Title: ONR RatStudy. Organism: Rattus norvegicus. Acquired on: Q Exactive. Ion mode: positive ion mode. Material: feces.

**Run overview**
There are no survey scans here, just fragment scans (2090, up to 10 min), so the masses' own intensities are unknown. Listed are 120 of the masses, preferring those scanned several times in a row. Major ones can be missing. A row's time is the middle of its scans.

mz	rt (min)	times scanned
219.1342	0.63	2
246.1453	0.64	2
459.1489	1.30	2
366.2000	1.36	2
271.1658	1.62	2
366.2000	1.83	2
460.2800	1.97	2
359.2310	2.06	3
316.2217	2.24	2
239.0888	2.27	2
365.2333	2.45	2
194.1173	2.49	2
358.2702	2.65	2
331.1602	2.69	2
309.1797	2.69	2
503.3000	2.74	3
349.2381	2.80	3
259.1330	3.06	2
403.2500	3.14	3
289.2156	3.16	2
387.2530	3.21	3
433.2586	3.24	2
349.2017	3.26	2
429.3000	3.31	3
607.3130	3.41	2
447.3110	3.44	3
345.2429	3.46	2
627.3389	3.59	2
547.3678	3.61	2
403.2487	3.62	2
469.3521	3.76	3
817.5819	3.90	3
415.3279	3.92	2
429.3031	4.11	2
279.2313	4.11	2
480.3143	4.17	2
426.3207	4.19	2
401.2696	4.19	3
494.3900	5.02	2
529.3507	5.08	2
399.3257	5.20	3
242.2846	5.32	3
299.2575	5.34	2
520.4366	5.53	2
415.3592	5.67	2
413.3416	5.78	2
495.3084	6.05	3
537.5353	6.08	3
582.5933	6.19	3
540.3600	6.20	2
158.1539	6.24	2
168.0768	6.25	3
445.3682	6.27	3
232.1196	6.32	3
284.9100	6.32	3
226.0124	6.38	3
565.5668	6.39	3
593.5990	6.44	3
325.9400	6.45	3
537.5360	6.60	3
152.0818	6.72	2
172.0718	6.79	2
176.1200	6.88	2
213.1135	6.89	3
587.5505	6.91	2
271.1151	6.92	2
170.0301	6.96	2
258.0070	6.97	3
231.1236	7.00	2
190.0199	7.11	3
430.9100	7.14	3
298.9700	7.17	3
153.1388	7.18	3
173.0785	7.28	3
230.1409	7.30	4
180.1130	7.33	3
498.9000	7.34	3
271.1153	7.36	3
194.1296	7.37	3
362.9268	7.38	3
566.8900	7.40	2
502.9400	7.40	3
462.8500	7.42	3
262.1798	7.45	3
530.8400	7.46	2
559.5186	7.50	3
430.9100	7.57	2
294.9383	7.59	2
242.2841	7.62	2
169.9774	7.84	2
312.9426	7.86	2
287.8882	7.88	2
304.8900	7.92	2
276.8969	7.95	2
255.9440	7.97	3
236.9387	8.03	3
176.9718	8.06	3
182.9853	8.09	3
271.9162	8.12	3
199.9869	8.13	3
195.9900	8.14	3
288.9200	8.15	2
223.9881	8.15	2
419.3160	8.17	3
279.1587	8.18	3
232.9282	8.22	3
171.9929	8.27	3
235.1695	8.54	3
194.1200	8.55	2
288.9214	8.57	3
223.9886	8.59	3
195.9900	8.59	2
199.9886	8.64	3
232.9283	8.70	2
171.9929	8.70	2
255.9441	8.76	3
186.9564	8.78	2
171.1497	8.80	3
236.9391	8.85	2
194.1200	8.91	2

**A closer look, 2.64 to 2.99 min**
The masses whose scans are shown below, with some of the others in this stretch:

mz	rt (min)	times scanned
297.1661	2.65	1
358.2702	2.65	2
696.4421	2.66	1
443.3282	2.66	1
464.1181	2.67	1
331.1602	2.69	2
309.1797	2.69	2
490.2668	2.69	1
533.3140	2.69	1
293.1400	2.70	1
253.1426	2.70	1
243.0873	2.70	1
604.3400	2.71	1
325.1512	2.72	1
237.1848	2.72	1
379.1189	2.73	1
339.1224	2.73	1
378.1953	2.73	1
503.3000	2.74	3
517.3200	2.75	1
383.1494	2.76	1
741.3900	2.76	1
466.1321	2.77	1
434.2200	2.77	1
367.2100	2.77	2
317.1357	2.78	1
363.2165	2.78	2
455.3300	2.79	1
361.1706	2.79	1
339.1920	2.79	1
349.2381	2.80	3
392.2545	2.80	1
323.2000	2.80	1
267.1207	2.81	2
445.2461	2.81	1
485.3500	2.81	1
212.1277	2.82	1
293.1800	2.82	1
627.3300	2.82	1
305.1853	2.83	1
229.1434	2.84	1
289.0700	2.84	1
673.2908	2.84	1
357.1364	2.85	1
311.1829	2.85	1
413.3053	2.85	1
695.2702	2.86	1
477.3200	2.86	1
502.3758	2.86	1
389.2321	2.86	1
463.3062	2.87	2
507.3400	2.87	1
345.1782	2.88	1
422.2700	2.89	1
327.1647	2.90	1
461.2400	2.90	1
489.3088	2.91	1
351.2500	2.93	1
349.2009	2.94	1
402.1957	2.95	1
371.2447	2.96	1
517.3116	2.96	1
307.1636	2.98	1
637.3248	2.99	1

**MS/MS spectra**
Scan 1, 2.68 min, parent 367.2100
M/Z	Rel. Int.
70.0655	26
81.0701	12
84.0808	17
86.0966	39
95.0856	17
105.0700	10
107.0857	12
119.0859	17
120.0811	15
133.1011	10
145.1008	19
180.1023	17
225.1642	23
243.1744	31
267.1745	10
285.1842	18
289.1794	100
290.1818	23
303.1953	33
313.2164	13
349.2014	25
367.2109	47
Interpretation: Mass differences fit CH2O2 + H2O to 303.1953. Fragments with one fitting formula: 145.1008 C11H13+, 133.1011 C10H13+, 120.0811 C8H10N+, 119.0859 C9H11+, 107.0857 C8H11+, 105.0700 C8H9+, 95.0856 C7H11+, 86.0966 C5H12N+, 84.0808 C5H10N+, 81.0701 C6H9+, 70.0655 C4H8N+. Formula: undetermined. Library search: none.

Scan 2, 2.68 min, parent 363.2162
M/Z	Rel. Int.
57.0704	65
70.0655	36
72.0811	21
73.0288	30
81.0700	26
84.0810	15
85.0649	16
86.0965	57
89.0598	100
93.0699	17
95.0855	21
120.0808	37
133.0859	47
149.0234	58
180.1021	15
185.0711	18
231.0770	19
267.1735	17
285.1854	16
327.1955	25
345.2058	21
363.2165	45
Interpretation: Mass differences fit H2O to 345.2058, 2 H2O to 327.1955. Fragments with one fitting formula: 120.0808 C8H10N+, 95.0855 C7H11+, 93.0699 C7H9+, 89.0598 C4H9O2+, 86.0965 C5H12N+, 85.0649 C5H9O+, 84.0810 C5H10N+, 81.0700 C6H9+, 73.0288 C3H5O2+, 72.0811 C4H10N+, 70.0655 C4H8N+, 57.0704 C4H9+. Formula: undetermined. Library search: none.

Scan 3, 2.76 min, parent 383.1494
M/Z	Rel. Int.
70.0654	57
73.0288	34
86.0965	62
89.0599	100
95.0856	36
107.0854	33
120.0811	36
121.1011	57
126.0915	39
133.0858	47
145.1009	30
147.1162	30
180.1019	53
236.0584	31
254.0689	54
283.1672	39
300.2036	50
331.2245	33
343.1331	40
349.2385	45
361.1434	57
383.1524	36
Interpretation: Fragments with one fitting formula: 147.1162 C11H15+, 145.1009 C11H13+, 121.1011 C9H13+, 120.0811 C8H10N+, 107.0854 C8H11+, 95.0856 C7H11+, 89.0599 C4H9O2+, 86.0965 C5H12N+, 73.0288 C3H5O2+, 70.0654 C4H8N+. Formula: undetermined. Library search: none.

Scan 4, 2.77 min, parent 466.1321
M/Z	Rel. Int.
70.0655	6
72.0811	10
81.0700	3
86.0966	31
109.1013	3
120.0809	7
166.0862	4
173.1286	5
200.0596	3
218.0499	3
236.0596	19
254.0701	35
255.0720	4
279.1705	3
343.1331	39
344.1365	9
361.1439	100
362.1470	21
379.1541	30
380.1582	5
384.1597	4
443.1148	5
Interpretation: Fragments with one fitting formula: 120.0809 C8H10N+, 86.0966 C5H12N+, 72.0811 C4H10N+, 70.0655 C4H8N+. Candidate ion formulas, none certain: C17H28N3O8S2+ 0.11. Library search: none.

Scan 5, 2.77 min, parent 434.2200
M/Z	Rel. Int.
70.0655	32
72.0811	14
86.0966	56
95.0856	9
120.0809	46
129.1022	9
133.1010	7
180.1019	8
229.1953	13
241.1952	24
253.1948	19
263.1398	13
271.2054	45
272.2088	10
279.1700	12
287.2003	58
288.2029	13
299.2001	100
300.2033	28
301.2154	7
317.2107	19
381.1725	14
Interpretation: Fragments with one fitting formula: 133.1010 C10H13+, 120.0809 C8H10N+, 95.0856 C7H11+, 86.0966 C5H12N+, 72.0811 C4H10N+, 70.0655 C4H8N+. Formula: undetermined. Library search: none.

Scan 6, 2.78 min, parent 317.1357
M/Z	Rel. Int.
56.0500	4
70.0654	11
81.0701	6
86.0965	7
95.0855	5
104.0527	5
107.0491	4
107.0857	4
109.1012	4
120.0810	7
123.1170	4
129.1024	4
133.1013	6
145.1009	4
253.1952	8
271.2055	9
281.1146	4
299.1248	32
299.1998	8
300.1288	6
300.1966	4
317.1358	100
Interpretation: Mass differences fit H2O to 299.1248, 2 H2O to 281.1146. Candidate ion formulas, none certain: C13H21N2O7+ 0.56; C14H17N6O3+ 0.18; C14H25N2O2S2+ 0.15. If right, neutral C13H20N2O7, [M+H]+. Under C13H21N2O7+: peaks explained: 299.1248 C13H19N2O6+, 281.1146 C13H17N2O5+, 145.1009 C11H13+, 133.1013 C10H13+, 129.1024 C6H13N2O+, 123.1170 C9H15+, 120.0810 C8H10N+, 109.1012 C8H13+, 107.0857 C8H11+, 107.0491 C7H7O+, 95.0855 C7H11+, 86.0965 C5H12N+, 81.0701 C6H9+, 70.0654 C4H8N+, 56.0500 C3H6N+. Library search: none.

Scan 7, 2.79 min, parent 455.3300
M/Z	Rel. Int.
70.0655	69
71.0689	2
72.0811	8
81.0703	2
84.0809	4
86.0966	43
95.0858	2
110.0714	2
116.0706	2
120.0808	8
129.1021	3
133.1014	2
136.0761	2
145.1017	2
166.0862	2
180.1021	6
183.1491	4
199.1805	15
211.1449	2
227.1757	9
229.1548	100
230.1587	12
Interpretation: Fragments with one fitting formula: 120.0808 C8H10N+, 86.0966 C5H12N+, 72.0811 C4H10N+, 70.0655 C4H8N+. Candidate ion formulas, none certain: C25H47N2O3S+ 0.45. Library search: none.

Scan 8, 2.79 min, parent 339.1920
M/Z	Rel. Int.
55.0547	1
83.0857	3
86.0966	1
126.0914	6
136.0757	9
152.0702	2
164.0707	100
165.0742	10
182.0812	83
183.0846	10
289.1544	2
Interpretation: Best ion formula, uncertain: C20H28NaO3+. Another ion of the same compound would help confirm this. Some main peaks are unassigned, so the spectrum may be mixed.

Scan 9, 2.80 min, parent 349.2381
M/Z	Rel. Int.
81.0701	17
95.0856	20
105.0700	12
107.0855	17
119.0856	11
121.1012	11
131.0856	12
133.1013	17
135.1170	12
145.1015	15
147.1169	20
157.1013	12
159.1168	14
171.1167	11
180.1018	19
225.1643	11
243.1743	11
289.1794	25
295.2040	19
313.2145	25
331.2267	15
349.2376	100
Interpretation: Mass differences fit H2O to 331.2267. Fragments with one fitting formula: 171.1167 C13H15+, 159.1168 C12H15+, 157.1013 C12H13+, 147.1169 C11H15+, 145.1015 C11H13+, 135.1170 C10H15+, 133.1013 C10H13+, 131.0856 C10H11+, 121.1012 C9H13+, 119.0856 C9H11+, 107.0855 C8H11+, 105.0700 C8H9+, 95.0856 C7H11+, 81.0701 C6H9+. Formula: undetermined. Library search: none.

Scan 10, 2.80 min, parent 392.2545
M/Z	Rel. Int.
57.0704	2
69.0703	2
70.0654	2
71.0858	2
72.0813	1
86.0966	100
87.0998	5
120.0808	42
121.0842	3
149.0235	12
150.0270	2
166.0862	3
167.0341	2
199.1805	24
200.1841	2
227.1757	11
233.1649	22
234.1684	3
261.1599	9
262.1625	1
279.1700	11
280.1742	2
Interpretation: Ion C21H34N3O4+, likely [M+H]+ of C21H33N3O4; structure open. Class: Polypeptides.
Peak assignments:
- 279.1700 C15H23N2O3+
- 261.1599 C15H21N2O2+
- 233.1649 C14H21N2O+
- 227.1757 C12H23N2O2+
- 199.1805 C11H23N2O+
- 149.0235 C8H5O3+
- 120.0808 C8H10N+
- 86.0966 C5H12N+
Structure candidates for C21H33N3O4 [M+H]+, most likely first:
- Leu-Leu-Phe, CC(C)CC(N)C(=O)NC(CC(C)C)C(=O)NC(Cc1ccccc1)C(=O)O, p=14%
- Ile-Leu-Phe, CCC(C)C(N)C(=O)NC(CC(C)C)C(=O)NC(Cc1ccccc1)C(=O)O, p=5%
- Ile-Ile-Phe, CCC(C)C(N)C(=O)NC(C(=O)NC(Cc1ccccc1)C(=O)O)C(C)CC, p=4%
- Leu-Ile-Phe, CCC(C)C(NC(=O)C(N)CC(C)C)C(=O)NC(Cc1ccccc1)C(=O)O, p=3%
- none of these, p=74%

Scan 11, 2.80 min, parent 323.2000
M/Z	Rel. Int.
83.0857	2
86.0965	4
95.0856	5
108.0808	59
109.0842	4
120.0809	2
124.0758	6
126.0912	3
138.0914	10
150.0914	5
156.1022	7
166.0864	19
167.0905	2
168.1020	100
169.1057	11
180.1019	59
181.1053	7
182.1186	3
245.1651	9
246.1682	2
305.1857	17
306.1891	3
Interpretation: Fragments with one fitting formula: 108.0808 C7H10N+. Formula: undetermined. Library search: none.

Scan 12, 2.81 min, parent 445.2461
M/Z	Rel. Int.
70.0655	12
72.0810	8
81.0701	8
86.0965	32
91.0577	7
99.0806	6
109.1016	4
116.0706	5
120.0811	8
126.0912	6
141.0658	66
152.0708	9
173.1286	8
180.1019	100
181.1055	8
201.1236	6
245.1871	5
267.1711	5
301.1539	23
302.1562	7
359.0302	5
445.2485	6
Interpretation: Fragments with one fitting formula: 152.0708 C8H10NO2+, 141.0658 C6H9N2O2+, 120.0811 C8H10N+, 116.0706 C5H10NO2+, 99.0806 C6H11O+, 86.0965 C5H12N+, 81.0701 C6H9+, 72.0810 C4H10N+, 70.0655 C4H8N+. Formula: undetermined. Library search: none.

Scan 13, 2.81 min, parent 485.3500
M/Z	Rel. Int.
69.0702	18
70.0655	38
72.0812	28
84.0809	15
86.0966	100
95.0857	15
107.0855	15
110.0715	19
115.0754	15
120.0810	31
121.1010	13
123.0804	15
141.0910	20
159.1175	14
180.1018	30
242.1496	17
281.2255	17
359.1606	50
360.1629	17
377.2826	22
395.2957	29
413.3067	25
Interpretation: Fragments with one fitting formula: 159.1175 C12H15+, 121.1010 C9H13+, 120.0810 C8H10N+, 107.0855 C8H11+, 95.0857 C7H11+, 86.0966 C5H12N+, 84.0809 C5H10N+, 72.0812 C4H10N+, 70.0655 C4H8N+, 69.0702 C5H9+. Formula: undetermined. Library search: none.

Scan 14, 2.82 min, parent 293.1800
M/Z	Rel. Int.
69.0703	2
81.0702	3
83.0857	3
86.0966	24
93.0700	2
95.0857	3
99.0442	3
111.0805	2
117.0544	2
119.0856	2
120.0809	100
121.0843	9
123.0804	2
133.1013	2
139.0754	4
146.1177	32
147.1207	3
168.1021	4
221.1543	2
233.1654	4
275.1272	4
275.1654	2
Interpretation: Fragments with one fitting formula: 120.0809 C8H10N+, 86.0966 C5H12N+. Formula: undetermined. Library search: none.

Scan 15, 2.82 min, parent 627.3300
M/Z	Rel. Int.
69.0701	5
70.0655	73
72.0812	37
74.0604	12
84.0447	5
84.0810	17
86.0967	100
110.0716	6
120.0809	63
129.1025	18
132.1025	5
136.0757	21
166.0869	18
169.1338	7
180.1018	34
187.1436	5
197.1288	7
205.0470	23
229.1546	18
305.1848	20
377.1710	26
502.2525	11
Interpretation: Fragments with one fitting formula: 129.1025 C6H13N2O+, 120.0809 C8H10N+, 86.0967 C5H12N+, 84.0810 C5H10N+, 74.0604 C3H8NO+, 72.0812 C4H10N+, 70.0655 C4H8N+. Formula: undetermined. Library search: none.

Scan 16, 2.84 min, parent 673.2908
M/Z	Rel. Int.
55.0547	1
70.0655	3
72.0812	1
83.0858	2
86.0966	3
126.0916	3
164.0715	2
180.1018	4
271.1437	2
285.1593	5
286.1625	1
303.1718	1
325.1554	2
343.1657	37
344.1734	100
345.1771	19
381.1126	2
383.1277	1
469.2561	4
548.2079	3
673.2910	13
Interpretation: Candidate ion formulas, none certain: C41H41N2O7+ 0.08. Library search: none.

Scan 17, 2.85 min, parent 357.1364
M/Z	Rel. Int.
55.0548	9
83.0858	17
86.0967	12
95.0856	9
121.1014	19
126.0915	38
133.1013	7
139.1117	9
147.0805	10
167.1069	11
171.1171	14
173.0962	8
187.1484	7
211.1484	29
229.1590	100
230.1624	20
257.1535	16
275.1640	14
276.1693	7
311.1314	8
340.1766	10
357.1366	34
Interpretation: Candidate ion formulas, none certain: C20H22ClN2O2+ 0.62. If right, neutral C20H21ClN2O2, [M+H]+. Under C20H22ClN2O2+: assigned ions: 311.1314 C19H20ClN2+, 257.1535 C17H21O2+, 229.1590 C16H21O+, 211.1484 C16H19+, 187.1484 C14H19+, 173.0962 C12H13O+, 171.1171 C13H15+, 167.1069 C10H15O2+, 147.0805 C10H11O+, 139.1117 C9H15O+, 133.1013 C10H13+, 126.0915 C7H12NO+, 121.1014 C9H13+, 95.0856 C7H11+, 86.0967 C5H12N+, 83.0858 C6H11+, 55.0548 C4H7+. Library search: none.

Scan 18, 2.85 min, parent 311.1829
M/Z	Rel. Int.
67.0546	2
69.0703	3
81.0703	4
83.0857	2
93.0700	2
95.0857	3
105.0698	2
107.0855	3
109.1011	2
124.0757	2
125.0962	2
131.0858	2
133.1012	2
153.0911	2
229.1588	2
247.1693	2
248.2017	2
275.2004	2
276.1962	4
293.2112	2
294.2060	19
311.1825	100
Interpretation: Fragments with one fitting formula: 133.1012 C10H13+, 131.0858 C10H11+, 109.1011 C8H13+, 107.0855 C8H11+, 105.0698 C8H9+, 95.0857 C7H11+, 93.0700 C7H9+, 83.0857 C6H11+, 81.0703 C6H9+, 69.0703 C5H9+, 67.0546 C5H7+. Formula: undetermined. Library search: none.

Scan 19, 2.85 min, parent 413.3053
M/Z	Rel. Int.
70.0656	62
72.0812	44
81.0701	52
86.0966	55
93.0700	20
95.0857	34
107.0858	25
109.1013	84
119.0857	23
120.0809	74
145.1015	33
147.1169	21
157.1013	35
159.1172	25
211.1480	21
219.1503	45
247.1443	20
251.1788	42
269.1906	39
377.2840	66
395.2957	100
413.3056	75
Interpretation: Mass differences fit H2O to 395.2957, 2 H2O to 377.2840. Fragments with one fitting formula: 159.1172 C12H15+, 157.1013 C12H13+, 147.1169 C11H15+, 145.1015 C11H13+, 120.0809 C8H10N+, 119.0857 C9H11+, 109.1013 C8H13+, 107.0858 C8H11+, 95.0857 C7H11+, 93.0700 C7H9+, 86.0966 C5H12N+, 81.0701 C6H9+, 72.0812 C4H10N+, 70.0656 C4H8N+. Formula: undetermined. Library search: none.

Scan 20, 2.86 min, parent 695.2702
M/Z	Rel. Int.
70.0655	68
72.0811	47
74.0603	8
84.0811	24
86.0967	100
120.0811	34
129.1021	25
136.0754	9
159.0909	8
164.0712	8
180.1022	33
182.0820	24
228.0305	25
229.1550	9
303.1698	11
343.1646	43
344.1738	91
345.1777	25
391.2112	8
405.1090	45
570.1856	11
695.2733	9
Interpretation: Fragments with one fitting formula: 120.0811 C8H10N+, 86.0967 C5H12N+, 84.0811 C5H10N+, 74.0603 C3H8NO+, 72.0811 C4H10N+, 70.0655 C4H8N+. Formula: undetermined. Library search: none.

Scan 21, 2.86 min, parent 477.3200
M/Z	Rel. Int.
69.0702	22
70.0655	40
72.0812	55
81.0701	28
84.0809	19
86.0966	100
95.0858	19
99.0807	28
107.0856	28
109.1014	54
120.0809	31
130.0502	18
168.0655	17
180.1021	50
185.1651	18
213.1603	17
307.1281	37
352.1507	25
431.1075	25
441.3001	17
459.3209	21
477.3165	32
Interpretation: Mass differences fit 2 H2O to 441.3001. Fragments with one fitting formula: 130.0502 C5H8NO3+, 120.0809 C8H10N+, 109.1014 C8H13+, 107.0856 C8H11+, 99.0807 C6H11O+, 95.0858 C7H11+, 86.0966 C5H12N+, 84.0809 C5H10N+, 81.0701 C6H9+, 72.0812 C4H10N+, 70.0655 C4H8N+, 69.0702 C5H9+. Formula: undetermined. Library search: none.

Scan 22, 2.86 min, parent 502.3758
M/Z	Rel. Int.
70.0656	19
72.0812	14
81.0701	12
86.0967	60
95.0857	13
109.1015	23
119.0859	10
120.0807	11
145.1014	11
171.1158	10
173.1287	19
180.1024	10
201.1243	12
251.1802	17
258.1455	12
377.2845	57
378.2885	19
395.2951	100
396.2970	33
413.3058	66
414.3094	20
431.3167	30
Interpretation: Ion formula C27H52NO7+; adduct and structure open. Class: Steroids and steroid derivatives.
Peak assignments:
- 431.3167 C27H43O4+
- 413.3058 C27H41O3+
- 251.1802 C19H23+
- 180.1024 C10H14NO2+
- 145.1014 C11H13+
- 119.0859 C9H11+
- 109.1015 C8H13+
- 95.0857 C7H11+
- 81.0701 C6H9+

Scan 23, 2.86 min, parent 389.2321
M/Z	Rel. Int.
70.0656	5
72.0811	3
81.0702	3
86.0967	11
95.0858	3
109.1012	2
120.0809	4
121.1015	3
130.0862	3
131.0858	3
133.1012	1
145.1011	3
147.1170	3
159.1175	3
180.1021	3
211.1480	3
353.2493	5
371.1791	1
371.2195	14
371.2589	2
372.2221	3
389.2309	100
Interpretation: Fragments with one fitting formula: 159.1175 C12H15+, 147.1170 C11H15+, 145.1011 C11H13+, 133.1012 C10H13+, 131.0858 C10H11+, 121.1015 C9H13+, 120.0809 C8H10N+, 109.1012 C8H13+, 95.0858 C7H11+, 86.0967 C5H12N+, 81.0702 C6H9+, 72.0811 C4H10N+, 70.0656 C4H8N+. Formula: undetermined. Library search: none.

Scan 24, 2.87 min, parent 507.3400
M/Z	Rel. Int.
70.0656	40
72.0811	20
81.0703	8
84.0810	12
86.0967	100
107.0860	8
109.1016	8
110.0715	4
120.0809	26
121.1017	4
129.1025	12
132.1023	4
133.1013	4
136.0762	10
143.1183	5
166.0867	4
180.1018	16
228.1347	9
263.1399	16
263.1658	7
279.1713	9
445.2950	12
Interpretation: Fragments with one fitting formula: 136.0762 C8H10NO+, 129.1025 C6H13N2O+, 120.0809 C8H10N+, 109.1016 C8H13+, 107.0860 C8H11+, 86.0967 C5H12N+, 84.0810 C5H10N+, 81.0703 C6H9+, 72.0811 C4H10N+, 70.0656 C4H8N+. Formula: undetermined. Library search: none.

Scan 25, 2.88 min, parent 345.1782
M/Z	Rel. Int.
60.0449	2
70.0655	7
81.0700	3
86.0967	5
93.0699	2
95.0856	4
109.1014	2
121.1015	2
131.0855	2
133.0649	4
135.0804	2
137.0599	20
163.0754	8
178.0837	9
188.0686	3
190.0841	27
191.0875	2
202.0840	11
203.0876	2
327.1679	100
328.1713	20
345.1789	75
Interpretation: Mass differences fit H2O to 327.1679. Fragments with one fitting formula: 70.0655 C4H8N+. Candidate ion formulas, none certain: C17H26N2NaO4+ 0.10. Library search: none.

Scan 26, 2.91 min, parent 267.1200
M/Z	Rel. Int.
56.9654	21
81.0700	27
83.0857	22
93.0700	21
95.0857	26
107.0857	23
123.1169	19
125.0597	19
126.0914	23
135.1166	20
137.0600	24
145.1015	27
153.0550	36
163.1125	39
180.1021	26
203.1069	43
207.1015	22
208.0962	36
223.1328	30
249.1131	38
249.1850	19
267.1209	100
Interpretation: Best ion formula, uncertain: C12H20NaO5+. The call may need more than this one scan.
Peak assignments:
- 267.1209 precursor
- 207.1015 C12H15O3+
- 163.1125 C11H15O+
- 153.0550 C8H9O3+
- 145.1015 C11H13+
- 137.0600 C8H9O2+
- 135.1166 C10H15+
- 125.0597 C7H9O2+
- 123.1169 C9H15+
- 107.0857 C8H11+
- 95.0857 C7H11+
- 93.0700 C7H9+
- 83.0857 C6H11+
- 81.0700 C6H9+

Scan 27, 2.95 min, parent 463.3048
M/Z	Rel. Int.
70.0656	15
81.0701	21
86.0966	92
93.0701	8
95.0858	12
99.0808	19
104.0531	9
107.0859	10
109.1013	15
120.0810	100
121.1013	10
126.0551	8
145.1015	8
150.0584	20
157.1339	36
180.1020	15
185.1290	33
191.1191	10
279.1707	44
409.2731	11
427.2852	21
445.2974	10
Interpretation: Mass differences fit 2 H2O to 427.2852, 3 H2O to 409.2731. Fragments with one fitting formula: 157.1339 C8H17N2O+, 145.1015 C11H13+, 121.1013 C9H13+, 120.0810 C8H10N+, 109.1013 C8H13+, 107.0859 C8H11+, 99.0808 C6H11O+, 95.0858 C7H11+, 93.0701 C7H9+, 86.0966 C5H12N+, 81.0701 C6H9+, 70.0656 C4H8N+. Formula: undetermined. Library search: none.

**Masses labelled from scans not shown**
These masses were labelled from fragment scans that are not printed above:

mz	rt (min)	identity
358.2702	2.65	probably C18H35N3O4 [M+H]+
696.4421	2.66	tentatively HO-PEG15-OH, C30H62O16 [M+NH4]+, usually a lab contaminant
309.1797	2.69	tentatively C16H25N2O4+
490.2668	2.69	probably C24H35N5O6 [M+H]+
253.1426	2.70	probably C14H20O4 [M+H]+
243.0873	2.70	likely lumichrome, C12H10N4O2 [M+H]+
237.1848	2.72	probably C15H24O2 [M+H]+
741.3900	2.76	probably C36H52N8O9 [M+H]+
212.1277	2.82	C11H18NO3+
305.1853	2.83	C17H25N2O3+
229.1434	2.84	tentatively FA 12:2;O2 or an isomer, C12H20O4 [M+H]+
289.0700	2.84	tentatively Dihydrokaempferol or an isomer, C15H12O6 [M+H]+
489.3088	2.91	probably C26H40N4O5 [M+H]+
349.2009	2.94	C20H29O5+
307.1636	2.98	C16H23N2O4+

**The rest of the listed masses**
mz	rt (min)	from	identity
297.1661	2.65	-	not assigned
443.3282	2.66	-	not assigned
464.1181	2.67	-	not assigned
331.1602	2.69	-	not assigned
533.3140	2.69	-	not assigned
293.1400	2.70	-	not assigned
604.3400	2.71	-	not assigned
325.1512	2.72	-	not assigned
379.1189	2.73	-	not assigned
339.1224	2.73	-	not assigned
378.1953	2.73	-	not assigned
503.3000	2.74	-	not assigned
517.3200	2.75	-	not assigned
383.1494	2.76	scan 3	not assigned
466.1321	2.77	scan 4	not assigned
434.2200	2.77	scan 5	not assigned
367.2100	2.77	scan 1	not assigned
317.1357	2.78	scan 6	not assigned
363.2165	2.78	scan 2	not assigned
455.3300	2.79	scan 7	not assigned
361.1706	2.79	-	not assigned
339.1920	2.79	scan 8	tentatively C20H28NaO3+ (the spectrum may be mixed)
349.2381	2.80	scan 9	not assigned
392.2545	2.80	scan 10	probably C21H33N3O4 [M+H]+
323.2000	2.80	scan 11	not assigned
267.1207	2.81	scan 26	tentatively C12H20NaO5+
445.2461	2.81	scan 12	not assigned
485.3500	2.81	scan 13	not assigned
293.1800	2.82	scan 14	not assigned
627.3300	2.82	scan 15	not assigned
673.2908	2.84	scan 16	not assigned
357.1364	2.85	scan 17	not assigned
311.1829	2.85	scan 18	not assigned
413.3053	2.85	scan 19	not assigned
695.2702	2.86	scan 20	not assigned
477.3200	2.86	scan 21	not assigned
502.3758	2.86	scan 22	C27H52NO7+
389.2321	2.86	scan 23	not assigned
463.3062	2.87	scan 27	not assigned
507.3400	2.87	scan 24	not assigned
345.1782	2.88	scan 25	not assigned
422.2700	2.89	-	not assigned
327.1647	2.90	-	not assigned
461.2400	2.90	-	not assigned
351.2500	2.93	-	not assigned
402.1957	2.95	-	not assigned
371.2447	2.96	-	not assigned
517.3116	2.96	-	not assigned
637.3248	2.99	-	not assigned